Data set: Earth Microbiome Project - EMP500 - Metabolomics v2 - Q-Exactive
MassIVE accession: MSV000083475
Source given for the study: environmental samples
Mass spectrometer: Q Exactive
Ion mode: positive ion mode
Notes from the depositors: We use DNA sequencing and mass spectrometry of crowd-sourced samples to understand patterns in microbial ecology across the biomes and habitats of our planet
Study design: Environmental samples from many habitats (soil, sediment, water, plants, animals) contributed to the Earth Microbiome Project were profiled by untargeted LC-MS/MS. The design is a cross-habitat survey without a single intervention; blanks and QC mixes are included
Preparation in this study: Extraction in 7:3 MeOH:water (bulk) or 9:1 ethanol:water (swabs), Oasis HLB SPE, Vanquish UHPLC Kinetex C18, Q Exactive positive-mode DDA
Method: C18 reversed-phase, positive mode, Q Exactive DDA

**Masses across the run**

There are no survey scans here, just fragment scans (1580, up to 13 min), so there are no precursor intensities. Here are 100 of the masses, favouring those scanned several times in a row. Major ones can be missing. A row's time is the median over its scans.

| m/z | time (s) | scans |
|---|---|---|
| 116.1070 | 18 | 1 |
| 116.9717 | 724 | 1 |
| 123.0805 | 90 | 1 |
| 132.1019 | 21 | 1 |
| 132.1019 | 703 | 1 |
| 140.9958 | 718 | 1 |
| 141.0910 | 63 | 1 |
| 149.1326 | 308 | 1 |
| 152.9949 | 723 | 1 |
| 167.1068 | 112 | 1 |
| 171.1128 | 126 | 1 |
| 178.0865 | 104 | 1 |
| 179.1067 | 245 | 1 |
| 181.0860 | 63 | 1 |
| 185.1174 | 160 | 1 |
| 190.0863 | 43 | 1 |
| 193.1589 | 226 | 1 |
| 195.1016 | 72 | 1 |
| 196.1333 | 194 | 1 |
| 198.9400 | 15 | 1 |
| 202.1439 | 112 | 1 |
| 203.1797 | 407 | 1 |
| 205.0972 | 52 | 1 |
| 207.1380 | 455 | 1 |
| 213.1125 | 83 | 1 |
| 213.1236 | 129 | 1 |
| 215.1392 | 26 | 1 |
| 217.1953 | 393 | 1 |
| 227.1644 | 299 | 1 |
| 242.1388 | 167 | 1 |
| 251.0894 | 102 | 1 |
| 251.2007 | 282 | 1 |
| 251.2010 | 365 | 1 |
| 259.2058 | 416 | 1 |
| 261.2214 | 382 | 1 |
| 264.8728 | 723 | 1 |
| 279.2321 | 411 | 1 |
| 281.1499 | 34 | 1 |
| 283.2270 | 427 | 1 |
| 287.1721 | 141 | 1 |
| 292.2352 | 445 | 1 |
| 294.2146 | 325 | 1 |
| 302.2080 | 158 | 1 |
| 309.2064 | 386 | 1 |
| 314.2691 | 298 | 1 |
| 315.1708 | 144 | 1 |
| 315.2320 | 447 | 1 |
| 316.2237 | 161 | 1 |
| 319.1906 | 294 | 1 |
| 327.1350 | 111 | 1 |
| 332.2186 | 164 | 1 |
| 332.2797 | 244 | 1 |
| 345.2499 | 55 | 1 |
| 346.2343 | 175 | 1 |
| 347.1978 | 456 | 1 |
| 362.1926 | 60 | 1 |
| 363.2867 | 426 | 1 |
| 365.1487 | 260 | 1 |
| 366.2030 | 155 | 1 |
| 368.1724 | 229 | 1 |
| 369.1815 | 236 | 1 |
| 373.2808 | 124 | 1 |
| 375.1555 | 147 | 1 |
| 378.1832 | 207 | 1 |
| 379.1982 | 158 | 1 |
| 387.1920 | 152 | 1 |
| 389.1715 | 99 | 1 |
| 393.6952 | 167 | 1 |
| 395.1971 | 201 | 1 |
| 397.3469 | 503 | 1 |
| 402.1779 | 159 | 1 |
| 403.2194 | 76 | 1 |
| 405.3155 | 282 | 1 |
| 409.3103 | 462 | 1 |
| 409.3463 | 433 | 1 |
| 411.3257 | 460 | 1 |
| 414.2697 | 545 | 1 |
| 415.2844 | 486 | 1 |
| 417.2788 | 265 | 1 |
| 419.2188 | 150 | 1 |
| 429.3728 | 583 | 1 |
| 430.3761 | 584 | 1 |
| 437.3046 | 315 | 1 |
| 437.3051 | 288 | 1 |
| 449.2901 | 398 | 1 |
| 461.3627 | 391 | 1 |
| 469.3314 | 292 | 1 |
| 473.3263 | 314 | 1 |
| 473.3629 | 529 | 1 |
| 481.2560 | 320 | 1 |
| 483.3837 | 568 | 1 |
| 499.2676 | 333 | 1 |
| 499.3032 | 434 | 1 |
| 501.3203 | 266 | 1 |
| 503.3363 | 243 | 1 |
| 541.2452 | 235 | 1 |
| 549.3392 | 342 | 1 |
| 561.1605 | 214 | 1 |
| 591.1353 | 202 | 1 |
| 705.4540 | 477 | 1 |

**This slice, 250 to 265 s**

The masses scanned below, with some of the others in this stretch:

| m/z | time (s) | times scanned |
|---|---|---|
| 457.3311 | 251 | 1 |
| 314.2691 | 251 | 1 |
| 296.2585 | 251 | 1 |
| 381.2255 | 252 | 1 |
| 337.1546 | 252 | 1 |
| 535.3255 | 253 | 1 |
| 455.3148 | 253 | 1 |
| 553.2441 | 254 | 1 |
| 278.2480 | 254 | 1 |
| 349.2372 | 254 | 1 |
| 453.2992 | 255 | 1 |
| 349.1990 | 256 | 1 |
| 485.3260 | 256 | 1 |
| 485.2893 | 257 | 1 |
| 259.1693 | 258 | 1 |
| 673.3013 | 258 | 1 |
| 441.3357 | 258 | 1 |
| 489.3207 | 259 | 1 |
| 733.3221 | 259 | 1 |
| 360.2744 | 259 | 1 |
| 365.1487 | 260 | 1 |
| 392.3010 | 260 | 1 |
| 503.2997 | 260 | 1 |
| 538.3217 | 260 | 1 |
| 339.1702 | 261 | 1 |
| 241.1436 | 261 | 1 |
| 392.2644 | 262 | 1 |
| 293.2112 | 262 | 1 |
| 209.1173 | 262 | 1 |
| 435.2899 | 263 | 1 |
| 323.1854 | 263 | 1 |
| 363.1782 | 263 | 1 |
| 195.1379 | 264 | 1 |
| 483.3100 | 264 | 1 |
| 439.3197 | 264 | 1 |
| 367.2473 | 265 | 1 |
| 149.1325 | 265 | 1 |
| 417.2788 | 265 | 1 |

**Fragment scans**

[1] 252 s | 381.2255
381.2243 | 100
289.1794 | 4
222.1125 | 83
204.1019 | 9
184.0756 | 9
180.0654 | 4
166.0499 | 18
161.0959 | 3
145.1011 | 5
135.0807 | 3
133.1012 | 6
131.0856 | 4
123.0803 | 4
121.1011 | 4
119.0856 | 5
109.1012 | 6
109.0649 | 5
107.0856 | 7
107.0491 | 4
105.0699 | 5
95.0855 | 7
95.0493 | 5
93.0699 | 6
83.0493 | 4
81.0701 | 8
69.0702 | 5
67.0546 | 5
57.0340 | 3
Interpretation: Small ions: 145.1011 C11H13+, 123.0803 C8H11O+, 119.0856 C9H11+, 109.1012 C8H13+, 109.0649 C7H9O+, 107.0856 C8H11+, 107.0491 C7H7O+, 105.0699 C8H9+, 95.0855 C7H11+, 95.0493 C6H7O+, 93.0699 C7H9+, 83.0493 C5H7O+, 81.0701 C6H9+, 69.0702 C5H9+, 67.0546 C5H7+.

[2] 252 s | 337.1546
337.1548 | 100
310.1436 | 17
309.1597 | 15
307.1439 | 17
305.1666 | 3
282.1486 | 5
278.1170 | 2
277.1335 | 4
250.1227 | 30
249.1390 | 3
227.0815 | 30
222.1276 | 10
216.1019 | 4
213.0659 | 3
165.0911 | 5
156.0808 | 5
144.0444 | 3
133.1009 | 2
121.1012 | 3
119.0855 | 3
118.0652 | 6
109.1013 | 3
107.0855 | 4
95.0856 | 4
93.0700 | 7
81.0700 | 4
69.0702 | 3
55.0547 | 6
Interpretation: Tentative composition C20H21N2O3+. (p = 0.55).
Assigned peaks: 337.1548 C20H21N2O3+ precursor; 310.1436 C19H20NO3+ (HCN lost); 309.1597 C19H21N2O2+ (CO lost); 307.1439 C19H19N2O2+ (CH2O lost); 282.1486 C18H20NO2+ (C2HNO lost); 278.1170 C18H16NO2+ (C2H5NO lost); 277.1335 C18H17N2O+ (C2H4O2 lost); 250.1227 C17H16NO+ (C3H5NO2 lost); 249.1390 C17H17N2+ (C3H4O3 lost); 227.0815 C13H11N2O2+ (C7H10O lost); 222.1276 C16H16N+ (C4H5NO3 lost); 216.1019 C13H14NO2+ (C7H7NO lost); 213.0659 C12H9N2O2+ (C8H12O lost); 165.0911 C10H13O2+ (C10H8N2O lost); 156.0808 C11H10N+ (C9H11NO3 lost); 144.0444 C9H6NO+ (C11H15NO2 lost); 119.0855 C9H11+; 118.0652 C8H8N+; 109.1013 C8H13+; 107.0855 C8H11+; 95.0856 C7H11+; 93.0700 C7H9+; 81.0700 C6H9+; 69.0702 C5H9+; 55.0547 C4H7+

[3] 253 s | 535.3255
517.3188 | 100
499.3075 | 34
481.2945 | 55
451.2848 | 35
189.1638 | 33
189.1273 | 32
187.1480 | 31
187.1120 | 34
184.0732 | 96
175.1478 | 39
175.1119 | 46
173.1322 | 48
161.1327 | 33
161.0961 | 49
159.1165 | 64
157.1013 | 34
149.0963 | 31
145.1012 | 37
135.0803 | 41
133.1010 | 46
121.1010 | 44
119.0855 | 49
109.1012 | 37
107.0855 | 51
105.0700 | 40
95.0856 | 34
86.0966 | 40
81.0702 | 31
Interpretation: Neutral losses: 3 H2O to 481.2945. Small ions: 173.1322 C13H17+, 161.1327 C12H17+, 159.1165 C12H15+, 157.1013 C12H13+, 149.0963 C10H13O+, 145.1012 C11H13+, 135.0803 C9H11O+, 119.0855 C9H11+, 109.1012 C8H13+, 107.0855 C8H11+, 105.0700 C8H9+, 95.0856 C7H11+, 86.0966 C5H12N+, 81.0702 C6H9+.

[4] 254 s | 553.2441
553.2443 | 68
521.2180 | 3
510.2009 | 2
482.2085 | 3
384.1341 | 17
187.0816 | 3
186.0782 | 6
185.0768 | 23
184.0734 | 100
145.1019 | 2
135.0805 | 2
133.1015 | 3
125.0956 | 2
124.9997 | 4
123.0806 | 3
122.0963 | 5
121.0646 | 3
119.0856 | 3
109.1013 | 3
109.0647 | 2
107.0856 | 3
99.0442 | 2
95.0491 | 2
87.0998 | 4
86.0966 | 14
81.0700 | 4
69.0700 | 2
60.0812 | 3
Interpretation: Small ions: 122.0963 C8H12N+, 86.0966 C5H12N+.

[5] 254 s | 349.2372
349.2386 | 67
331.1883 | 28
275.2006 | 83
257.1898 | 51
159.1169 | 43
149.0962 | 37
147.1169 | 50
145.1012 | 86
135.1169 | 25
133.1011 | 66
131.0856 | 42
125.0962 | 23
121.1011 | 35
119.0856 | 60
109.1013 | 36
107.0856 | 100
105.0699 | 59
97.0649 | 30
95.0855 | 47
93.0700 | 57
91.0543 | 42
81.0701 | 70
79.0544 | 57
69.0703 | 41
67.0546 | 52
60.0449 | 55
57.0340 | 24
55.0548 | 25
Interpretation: Tentatively the lipid MG 18:4;O (C21H34O5, [M+H-H2O]+). (p = 0.57).
Assigned peaks: 349.2386 C21H33O4+ precursor; 275.2006 C18H27O2+ (C3H6O2 lost); 257.1898 C18H25O+ (C3H8O3 lost); 159.1169 C12H15+ (C9H18O4 lost); 149.0962 C10H13O+; 145.1012 C11H13+; 131.0856 C10H11+; 125.0962 C8H13O+; 119.0856 C9H11+; 109.1013 C8H13+; 107.0856 C8H11+; 105.0699 C8H9+; 97.0649 C6H9O+; 95.0855 C7H11+; 93.0700 C7H9+; 91.0543 C7H7+; 81.0701 C6H9+; 79.0544 C6H7+; 69.0703 C5H9+; 67.0546 C5H7+; 57.0340 C3H5O+; 55.0548 C4H7+

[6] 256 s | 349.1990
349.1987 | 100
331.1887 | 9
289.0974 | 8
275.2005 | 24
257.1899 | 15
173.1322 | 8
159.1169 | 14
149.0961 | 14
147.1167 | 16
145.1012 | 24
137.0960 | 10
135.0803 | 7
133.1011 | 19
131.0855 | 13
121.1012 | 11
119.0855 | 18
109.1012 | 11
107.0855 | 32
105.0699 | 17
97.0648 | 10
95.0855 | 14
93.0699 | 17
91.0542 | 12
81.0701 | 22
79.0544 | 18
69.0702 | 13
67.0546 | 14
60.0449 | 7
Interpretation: Ion C18H30NaO5+, likely [M+Na]+ of C18H30O5; structure open. (p = 0.81).
Assigned peaks: 349.1987 C18H30NaO5+ precursor; 331.1887 C18H28NaO4+ (H2O lost); 275.2005 C18H27O2+; 257.1899 C18H25O+; 173.1322 C13H17+; 159.1169 C12H15+; 149.0961 C10H13O+; 145.1012 C11H13+; 137.0960 C9H13O+; 135.0803 C9H11O+; 131.0855 C10H11+; 119.0855 C9H11+; 109.1012 C8H13+; 107.0855 C8H11+; 105.0699 C8H9+; 97.0648 C6H9O+; 95.0855 C7H11+; 93.0699 C7H9+; 91.0542 C7H7+; 81.0701 C6H9+; 79.0544 C6H7+; 69.0702 C5H9+; 67.0546 C5H7+

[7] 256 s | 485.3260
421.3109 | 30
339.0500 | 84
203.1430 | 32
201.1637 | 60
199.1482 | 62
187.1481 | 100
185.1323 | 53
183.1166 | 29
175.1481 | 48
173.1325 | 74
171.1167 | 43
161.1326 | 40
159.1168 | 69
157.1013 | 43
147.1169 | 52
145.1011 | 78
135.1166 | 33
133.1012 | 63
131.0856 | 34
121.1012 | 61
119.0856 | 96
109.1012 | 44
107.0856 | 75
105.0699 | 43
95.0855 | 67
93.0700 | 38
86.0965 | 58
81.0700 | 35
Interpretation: Neutral losses: CH2O2 + H2O to 421.3109. Small ions: 173.1325 C13H17+, 171.1167 C13H15+, 161.1326 C12H17+, 159.1168 C12H15+, 157.1013 C12H13+, 145.1011 C11H13+, 131.0856 C10H11+, 119.0856 C9H11+, 109.1012 C8H13+, 107.0856 C8H11+, 105.0699 C8H9+, 95.0855 C7H11+, 93.0700 C7H9+, 86.0965 C5H12N+, 81.0700 C6H9+. Often a marker: 86.0965 (leucine or isoleucine immonium); isomers are possible.

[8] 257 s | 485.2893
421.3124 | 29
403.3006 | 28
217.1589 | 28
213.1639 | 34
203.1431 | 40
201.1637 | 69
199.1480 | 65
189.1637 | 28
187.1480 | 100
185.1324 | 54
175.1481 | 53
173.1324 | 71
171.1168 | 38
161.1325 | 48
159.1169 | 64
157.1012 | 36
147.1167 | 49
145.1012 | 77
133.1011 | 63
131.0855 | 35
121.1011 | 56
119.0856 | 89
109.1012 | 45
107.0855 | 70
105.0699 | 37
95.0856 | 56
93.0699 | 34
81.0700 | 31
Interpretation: Small ions: 173.1324 C13H17+, 171.1168 C13H15+, 161.1325 C12H17+, 159.1169 C12H15+, 157.1012 C12H13+, 145.1012 C11H13+, 131.0855 C10H11+, 119.0856 C9H11+, 109.1012 C8H13+, 107.0855 C8H11+, 105.0699 C8H9+, 95.0856 C7H11+, 93.0699 C7H9+, 81.0700 C6H9+.

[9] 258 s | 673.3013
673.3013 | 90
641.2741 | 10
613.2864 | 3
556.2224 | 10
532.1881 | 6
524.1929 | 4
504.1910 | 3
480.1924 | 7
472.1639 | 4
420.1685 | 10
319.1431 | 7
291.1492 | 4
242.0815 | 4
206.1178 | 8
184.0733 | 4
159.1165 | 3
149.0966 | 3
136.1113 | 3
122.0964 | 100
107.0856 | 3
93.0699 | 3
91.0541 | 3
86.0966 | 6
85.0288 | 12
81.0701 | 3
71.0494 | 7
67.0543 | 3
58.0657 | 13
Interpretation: Neutral losses: CH4O to 641.2741. Small ions: 122.0964 C8H12N+, 86.0966 C5H12N+, 85.0288 C4H5O2+, 71.0494 C4H7O+.

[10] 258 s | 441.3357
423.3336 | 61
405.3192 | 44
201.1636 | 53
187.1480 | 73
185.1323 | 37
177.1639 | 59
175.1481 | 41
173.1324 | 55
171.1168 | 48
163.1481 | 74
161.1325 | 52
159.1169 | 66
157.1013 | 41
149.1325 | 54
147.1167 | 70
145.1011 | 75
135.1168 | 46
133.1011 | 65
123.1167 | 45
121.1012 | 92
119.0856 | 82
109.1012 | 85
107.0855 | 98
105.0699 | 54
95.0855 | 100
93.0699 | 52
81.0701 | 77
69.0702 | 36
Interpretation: Candidate ion formulas, none certain: C29H45O3+ 0.53. Assuming C29H45O3+: peaks explained: 201.1636 C15H21+, 187.1480 C14H19+, 185.1323 C14H17+, 177.1639 C13H21+, 175.1481 C13H19+, 173.1324 C13H17+, 171.1168 C13H15+, 163.1481 C12H19+, 161.1325 C12H17+, 159.1169 C12H15+, 157.1013 C12H13+, 149.1325 C11H17+, 145.1011 C11H13+, 123.1167 C9H15+, 119.0856 C9H11+, 109.1012 C8H13+, 107.0855 C8H11+, 105.0699 C8H9+, 95.0855 C7H11+, 93.0699 C7H9+, 81.0701 C6H9+, 69.0702 C5H9+.

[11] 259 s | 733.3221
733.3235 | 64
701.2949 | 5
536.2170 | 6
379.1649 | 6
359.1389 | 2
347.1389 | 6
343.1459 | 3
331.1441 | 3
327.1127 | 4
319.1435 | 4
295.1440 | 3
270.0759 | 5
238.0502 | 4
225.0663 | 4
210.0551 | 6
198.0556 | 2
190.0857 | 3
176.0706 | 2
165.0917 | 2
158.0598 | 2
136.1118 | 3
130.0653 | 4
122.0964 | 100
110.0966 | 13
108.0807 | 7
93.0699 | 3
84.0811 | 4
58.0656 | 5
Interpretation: Small ions: 122.0964 C8H12N+, 110.0966 C7H12N+, 108.0807 C7H10N+, 58.0656 C3H8N+.

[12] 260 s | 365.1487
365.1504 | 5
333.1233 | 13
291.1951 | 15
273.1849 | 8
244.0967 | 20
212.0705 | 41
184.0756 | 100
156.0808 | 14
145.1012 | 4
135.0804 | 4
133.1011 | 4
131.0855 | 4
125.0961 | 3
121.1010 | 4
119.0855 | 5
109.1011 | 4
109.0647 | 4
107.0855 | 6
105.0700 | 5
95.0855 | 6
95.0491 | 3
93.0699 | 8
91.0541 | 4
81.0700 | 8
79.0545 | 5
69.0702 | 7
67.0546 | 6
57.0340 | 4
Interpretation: Neutral losses: CH4O to 333.1233. Small ions: 156.0808 C11H10N+, 107.0855 C8H11+, 95.0855 C7H11+, 93.0699 C7H9+, 81.0700 C6H9+, 69.0702 C5H9+, 67.0546 C5H7+.

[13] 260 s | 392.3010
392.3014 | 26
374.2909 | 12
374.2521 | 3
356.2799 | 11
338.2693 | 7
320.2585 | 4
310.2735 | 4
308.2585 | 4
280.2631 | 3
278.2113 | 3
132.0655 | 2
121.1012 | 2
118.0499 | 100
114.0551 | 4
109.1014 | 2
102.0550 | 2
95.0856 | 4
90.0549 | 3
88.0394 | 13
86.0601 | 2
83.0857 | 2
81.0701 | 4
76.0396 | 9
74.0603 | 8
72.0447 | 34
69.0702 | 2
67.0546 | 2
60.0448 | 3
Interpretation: The ion is C20H42NO6+. (p = 1.00).
Assigned peaks: 392.3014 C20H42NO6+ precursor; 374.2909 C20H40NO5+ (H2O lost); 356.2799 C20H38NO4+ (2 H2O lost); 338.2693 C20H36NO3+ (3 H2O lost); 320.2585 C20H34NO2+; 118.0499 C4H8NO3+; 95.0856 C7H11+; 88.0394 C3H6NO2+; 76.0396 C2H6NO2+; 74.0603 C3H8NO+; 72.0447 C3H6NO+

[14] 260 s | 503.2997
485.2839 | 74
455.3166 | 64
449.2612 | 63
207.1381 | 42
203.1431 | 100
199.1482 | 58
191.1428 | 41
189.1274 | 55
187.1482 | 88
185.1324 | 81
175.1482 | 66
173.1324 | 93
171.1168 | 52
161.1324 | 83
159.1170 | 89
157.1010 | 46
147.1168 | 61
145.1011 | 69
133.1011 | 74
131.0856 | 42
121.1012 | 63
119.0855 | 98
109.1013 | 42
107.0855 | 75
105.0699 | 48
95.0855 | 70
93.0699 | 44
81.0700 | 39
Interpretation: Candidate ion formulas, none certain: C29H43O7+ 0.32. Small ions: 173.1324 C13H17+, 171.1168 C13H15+, 161.1324 C12H17+, 159.1170 C12H15+, 157.1010 C12H13+, 145.1011 C11H13+, 131.0856 C10H11+, 119.0855 C9H11+, 109.1013 C8H13+, 107.0855 C8H11+, 105.0699 C8H9+, 95.0855 C7H11+, 93.0699 C7H9+, 81.0700 C6H9+.

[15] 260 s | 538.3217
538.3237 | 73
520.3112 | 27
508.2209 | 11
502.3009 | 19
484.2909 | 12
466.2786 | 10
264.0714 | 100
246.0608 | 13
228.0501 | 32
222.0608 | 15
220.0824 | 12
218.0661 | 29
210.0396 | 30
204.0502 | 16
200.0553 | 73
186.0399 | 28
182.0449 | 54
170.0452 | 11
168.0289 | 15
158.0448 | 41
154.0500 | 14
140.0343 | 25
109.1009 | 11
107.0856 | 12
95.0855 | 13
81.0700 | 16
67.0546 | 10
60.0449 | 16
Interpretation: Neutral losses: H2O to 520.3112, 2 H2O to 502.3009, 3 H2O to 484.2909. Small ions: 170.0452 C7H8NO4+, 158.0448 C6H8NO4+, 154.0500 C7H8NO3+, 140.0343 C6H6NO3+, 109.1009 C8H13+, 107.0856 C8H11+, 95.0855 C7H11+, 81.0700 C6H9+, 67.0546 C5H7+, 60.0449 C2H6NO+.

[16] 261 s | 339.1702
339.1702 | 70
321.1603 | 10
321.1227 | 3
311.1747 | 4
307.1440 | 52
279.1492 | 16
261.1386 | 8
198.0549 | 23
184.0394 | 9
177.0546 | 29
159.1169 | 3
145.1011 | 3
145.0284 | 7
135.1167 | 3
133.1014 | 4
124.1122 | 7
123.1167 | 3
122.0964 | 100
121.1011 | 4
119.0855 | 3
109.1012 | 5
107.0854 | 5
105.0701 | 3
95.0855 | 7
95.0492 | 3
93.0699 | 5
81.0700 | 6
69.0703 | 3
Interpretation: The ion is C20H23N2O3+. (p = 1.00).
Assigned peaks: 339.1702 C20H23N2O3+ precursor; 321.1603 C20H21N2O2+ (H2O lost); 311.1747 C19H23N2O2+ (CO lost); 307.1440 C19H19N2O2+ (CH4O lost); 279.1492 C18H19N2O+ (C2H4O2 lost); 261.1386 C18H17N2+ (C2H6O3 lost); 198.0549 C12H8NO2+ (C8H15NO lost); 184.0394 C11H6NO2+ (C9H17NO lost); 177.0546 C10H9O3+ (C10H14N2 lost); 145.0284 C9H5O2+ (C11H18N2O lost); 124.1122 C8H14N+; 122.0964 C8H12N+; 109.1012 C8H13+; 107.0854 C8H11+; 95.0855 C7H11+; 93.0699 C7H9+; 81.0700 C6H9+
Candidates for C20H22N2O3 [M+H]+, with the chance of each: CC=C1CN2CCC1C(C=O)(C(=O)OC)c1[nH]c3ccccc3c1C2 (in silico): 0.12; CC=C1CN2CCC1C(C(=O)OC)c1c([nH]c3ccccc13)C(=O)C2 (in silico): 0.05; none of these: 0.83

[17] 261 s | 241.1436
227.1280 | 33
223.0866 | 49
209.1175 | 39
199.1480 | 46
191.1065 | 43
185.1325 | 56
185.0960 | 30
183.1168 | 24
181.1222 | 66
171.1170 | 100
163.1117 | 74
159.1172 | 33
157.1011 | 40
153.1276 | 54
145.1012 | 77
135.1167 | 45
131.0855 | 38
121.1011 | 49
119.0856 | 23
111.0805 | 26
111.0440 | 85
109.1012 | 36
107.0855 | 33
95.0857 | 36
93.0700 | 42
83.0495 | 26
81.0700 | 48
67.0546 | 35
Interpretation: The ion is C13H21O4+. (p = 0.99).
Assigned peaks: 227.1280 C12H19O4+ (CH2 lost); 209.1175 C12H17O3+ (CH4O lost); 191.1065 C12H15O2+; 181.1222 C11H17O2+ (C2H4O2 lost); 163.1117 C11H15O+ (C2H6O3 lost); 159.1172 C12H15+; 157.1011 C12H13+; 153.1276 C10H17O+ (C3H4O3 lost); 145.1012 C11H13+; 131.0855 C10H11+; 119.0856 C9H11+ (C4H10O4 lost); 111.0805 C7H11O+ (C6H10O3 lost); 111.0440 C6H7O2+ (C7H14O2 lost); 109.1012 C8H13+ (C5H8O4 lost); 107.0855 C8H11+ (C5H10O4 lost); 95.0857 C7H11+ (C6H10O4 lost); 93.0700 C7H9+ (C6H12O4 lost); 83.0495 C5H7O+ (C8H14O3 lost); 81.0700 C6H9+ (C7H12O4 lost); 67.0546 C5H7+ (C8H14O4 lost)
Candidates for C13H20O4 [M+H]+, with the chance of each: methyl 7-(3-hydroxy-5-oxocyclopenten-1-yl)heptanoate, COC(=O)CCCCCCC1=CC(O)CC1=O: 0.09; methyl 7-(2,5-dioxocyclopentyl)heptanoate, COC(=O)CCCCCCC1C(=O)CCC1=O: 0.09; methyl 7-(2-methyl-5-oxo-2H-furan-4-yl)heptanoate, COC(=O)CCCCCCC1=CC(C)OC1=O: 0.04; methyl 7-(4-hydroxy-5-oxocyclopenten-1-yl)heptanoate, COC(=O)CCCCCCC1=CCC(O)C1=O: 0.04; none of these: 0.74

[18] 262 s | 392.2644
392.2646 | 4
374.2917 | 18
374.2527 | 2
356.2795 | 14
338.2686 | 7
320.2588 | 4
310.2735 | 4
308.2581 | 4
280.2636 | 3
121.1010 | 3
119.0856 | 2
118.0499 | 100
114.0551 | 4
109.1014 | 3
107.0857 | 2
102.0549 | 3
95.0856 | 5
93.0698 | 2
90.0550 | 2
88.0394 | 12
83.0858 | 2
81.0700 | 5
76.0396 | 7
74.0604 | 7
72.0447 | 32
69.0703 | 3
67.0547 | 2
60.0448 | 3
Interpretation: Tentative composition C19H38NO7+. (p = 0.79).
Assigned peaks: 392.2646 C19H38NO7+ precursor; 118.0499 C4H8NO3+; 95.0856 C7H11+; 88.0394 C3H6NO2+; 81.0700 C6H9+; 76.0396 C2H6NO2+; 74.0604 C3H8NO+; 72.0447 C3H6NO+

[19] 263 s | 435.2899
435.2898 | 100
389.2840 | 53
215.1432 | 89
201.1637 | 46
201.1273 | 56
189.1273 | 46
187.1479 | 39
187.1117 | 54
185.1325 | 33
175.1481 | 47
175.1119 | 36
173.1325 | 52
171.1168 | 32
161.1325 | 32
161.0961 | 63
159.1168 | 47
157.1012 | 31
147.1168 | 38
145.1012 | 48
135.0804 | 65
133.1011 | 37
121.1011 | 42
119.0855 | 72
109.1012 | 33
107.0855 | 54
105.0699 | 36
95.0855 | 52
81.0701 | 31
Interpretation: Tentative composition C29H39O3+. (p = 0.69).
Assigned peaks: 435.2898 C29H39O3+ precursor; 389.2840 C28H37O+ (CH2O2 lost); 215.1432 C15H19O+; 201.1637 C15H21+; 201.1273 C14H17O+; 189.1273 C13H17O+; 187.1479 C14H19+; 187.1117 C13H15O+; 185.1325 C14H17+; 175.1481 C13H19+; 175.1119 C12H15O+; 173.1325 C13H17+; 171.1168 C13H15+; 161.1325 C12H17+; 161.0961 C11H13O+; 159.1168 C12H15+; 157.1012 C12H13+; 145.1012 C11H13+; 135.0804 C9H11O+; 119.0855 C9H11+; 109.1012 C8H13+; 107.0855 C8H11+; 105.0699 C8H9+; 95.0855 C7H11+; 81.0701 C6H9+

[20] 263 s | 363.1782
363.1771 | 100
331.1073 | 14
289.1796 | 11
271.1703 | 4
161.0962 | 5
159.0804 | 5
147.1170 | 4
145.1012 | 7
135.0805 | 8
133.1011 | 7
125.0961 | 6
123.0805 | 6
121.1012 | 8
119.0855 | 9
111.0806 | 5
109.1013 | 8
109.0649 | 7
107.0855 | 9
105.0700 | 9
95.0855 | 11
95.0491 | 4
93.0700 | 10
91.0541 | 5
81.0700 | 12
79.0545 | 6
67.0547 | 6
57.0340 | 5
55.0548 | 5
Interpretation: Tentative composition C18H28NaO6+. (p = 0.80).
Assigned peaks: 363.1771 C18H28NaO6+ precursor; 289.1796 C18H25O3+; 271.1703 C18H23O2+; 161.0962 C11H13O+; 159.0804 C11H11O+; 145.1012 C11H13+; 135.0805 C9H11O+; 125.0961 C8H13O+; 123.0805 C8H11O+; 119.0855 C9H11+; 111.0806 C7H11O+; 109.1013 C8H13+; 109.0649 C7H9O+; 107.0855 C8H11+; 105.0700 C8H9+; 95.0855 C7H11+; 95.0491 C6H7O+; 93.0700 C7H9+; 91.0541 C7H7+; 81.0700 C6H9+; 79.0545 C6H7+; 67.0547 C5H7+; 57.0340 C3H5O+; 55.0548 C4H7+

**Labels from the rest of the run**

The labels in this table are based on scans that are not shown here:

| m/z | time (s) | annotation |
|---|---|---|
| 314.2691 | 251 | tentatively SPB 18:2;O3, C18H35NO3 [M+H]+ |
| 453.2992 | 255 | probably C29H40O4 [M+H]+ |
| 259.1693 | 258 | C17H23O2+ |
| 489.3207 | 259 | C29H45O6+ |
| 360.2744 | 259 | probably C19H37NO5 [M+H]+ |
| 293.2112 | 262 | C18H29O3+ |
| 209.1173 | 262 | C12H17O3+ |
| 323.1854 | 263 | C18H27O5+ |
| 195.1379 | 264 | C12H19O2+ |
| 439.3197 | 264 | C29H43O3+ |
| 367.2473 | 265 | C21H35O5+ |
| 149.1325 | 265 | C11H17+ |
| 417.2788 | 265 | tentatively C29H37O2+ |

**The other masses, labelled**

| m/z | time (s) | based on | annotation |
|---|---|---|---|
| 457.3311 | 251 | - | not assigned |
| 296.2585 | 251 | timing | probably [M+H-H2O]+ of the molecule that gives 314.2691 (tentatively SPB 18:2;O3) |
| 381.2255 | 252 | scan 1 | not assigned |
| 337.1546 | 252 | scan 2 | tentatively C20H21N2O3+ |
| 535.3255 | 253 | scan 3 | not assigned |
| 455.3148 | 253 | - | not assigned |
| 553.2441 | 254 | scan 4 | not assigned |
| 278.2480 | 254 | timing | probably [M+H-2H2O]+ of the molecule that gives 314.2691 (tentatively SPB 18:2;O3) |
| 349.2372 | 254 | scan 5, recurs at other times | tentatively MG 18:4;O, C21H34O5 [M+H-H2O]+ (perhaps background, or a peak's tail) |
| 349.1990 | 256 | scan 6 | probably C18H30O5 [M+Na]+ |
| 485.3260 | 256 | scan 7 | not assigned |
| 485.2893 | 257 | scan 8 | not assigned |
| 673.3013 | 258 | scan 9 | not assigned |
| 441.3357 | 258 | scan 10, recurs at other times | not assigned (perhaps background, or a peak's tail) |
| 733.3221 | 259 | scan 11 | not assigned |
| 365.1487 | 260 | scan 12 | not assigned |
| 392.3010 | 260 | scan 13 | C20H42NO6+ |
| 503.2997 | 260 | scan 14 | not assigned |
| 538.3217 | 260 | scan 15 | not assigned |
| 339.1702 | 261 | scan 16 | C20H23N2O3+ |
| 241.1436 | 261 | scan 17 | C13H21O4+ |
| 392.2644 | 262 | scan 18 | tentatively C19H38NO7+ |
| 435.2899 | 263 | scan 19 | tentatively C29H39O3+ |
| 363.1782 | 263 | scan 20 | tentatively C18H28NaO6+ |
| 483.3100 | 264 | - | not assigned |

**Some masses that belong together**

- At 251 s, 3 masses probably come from one molecule, tentatively SPB 18:2;O3 (C18H35NO3): 314.2691 [M+H]+, 296.2585 [M+H-H2O]+ and 278.2480 [M+H-2H2O]+.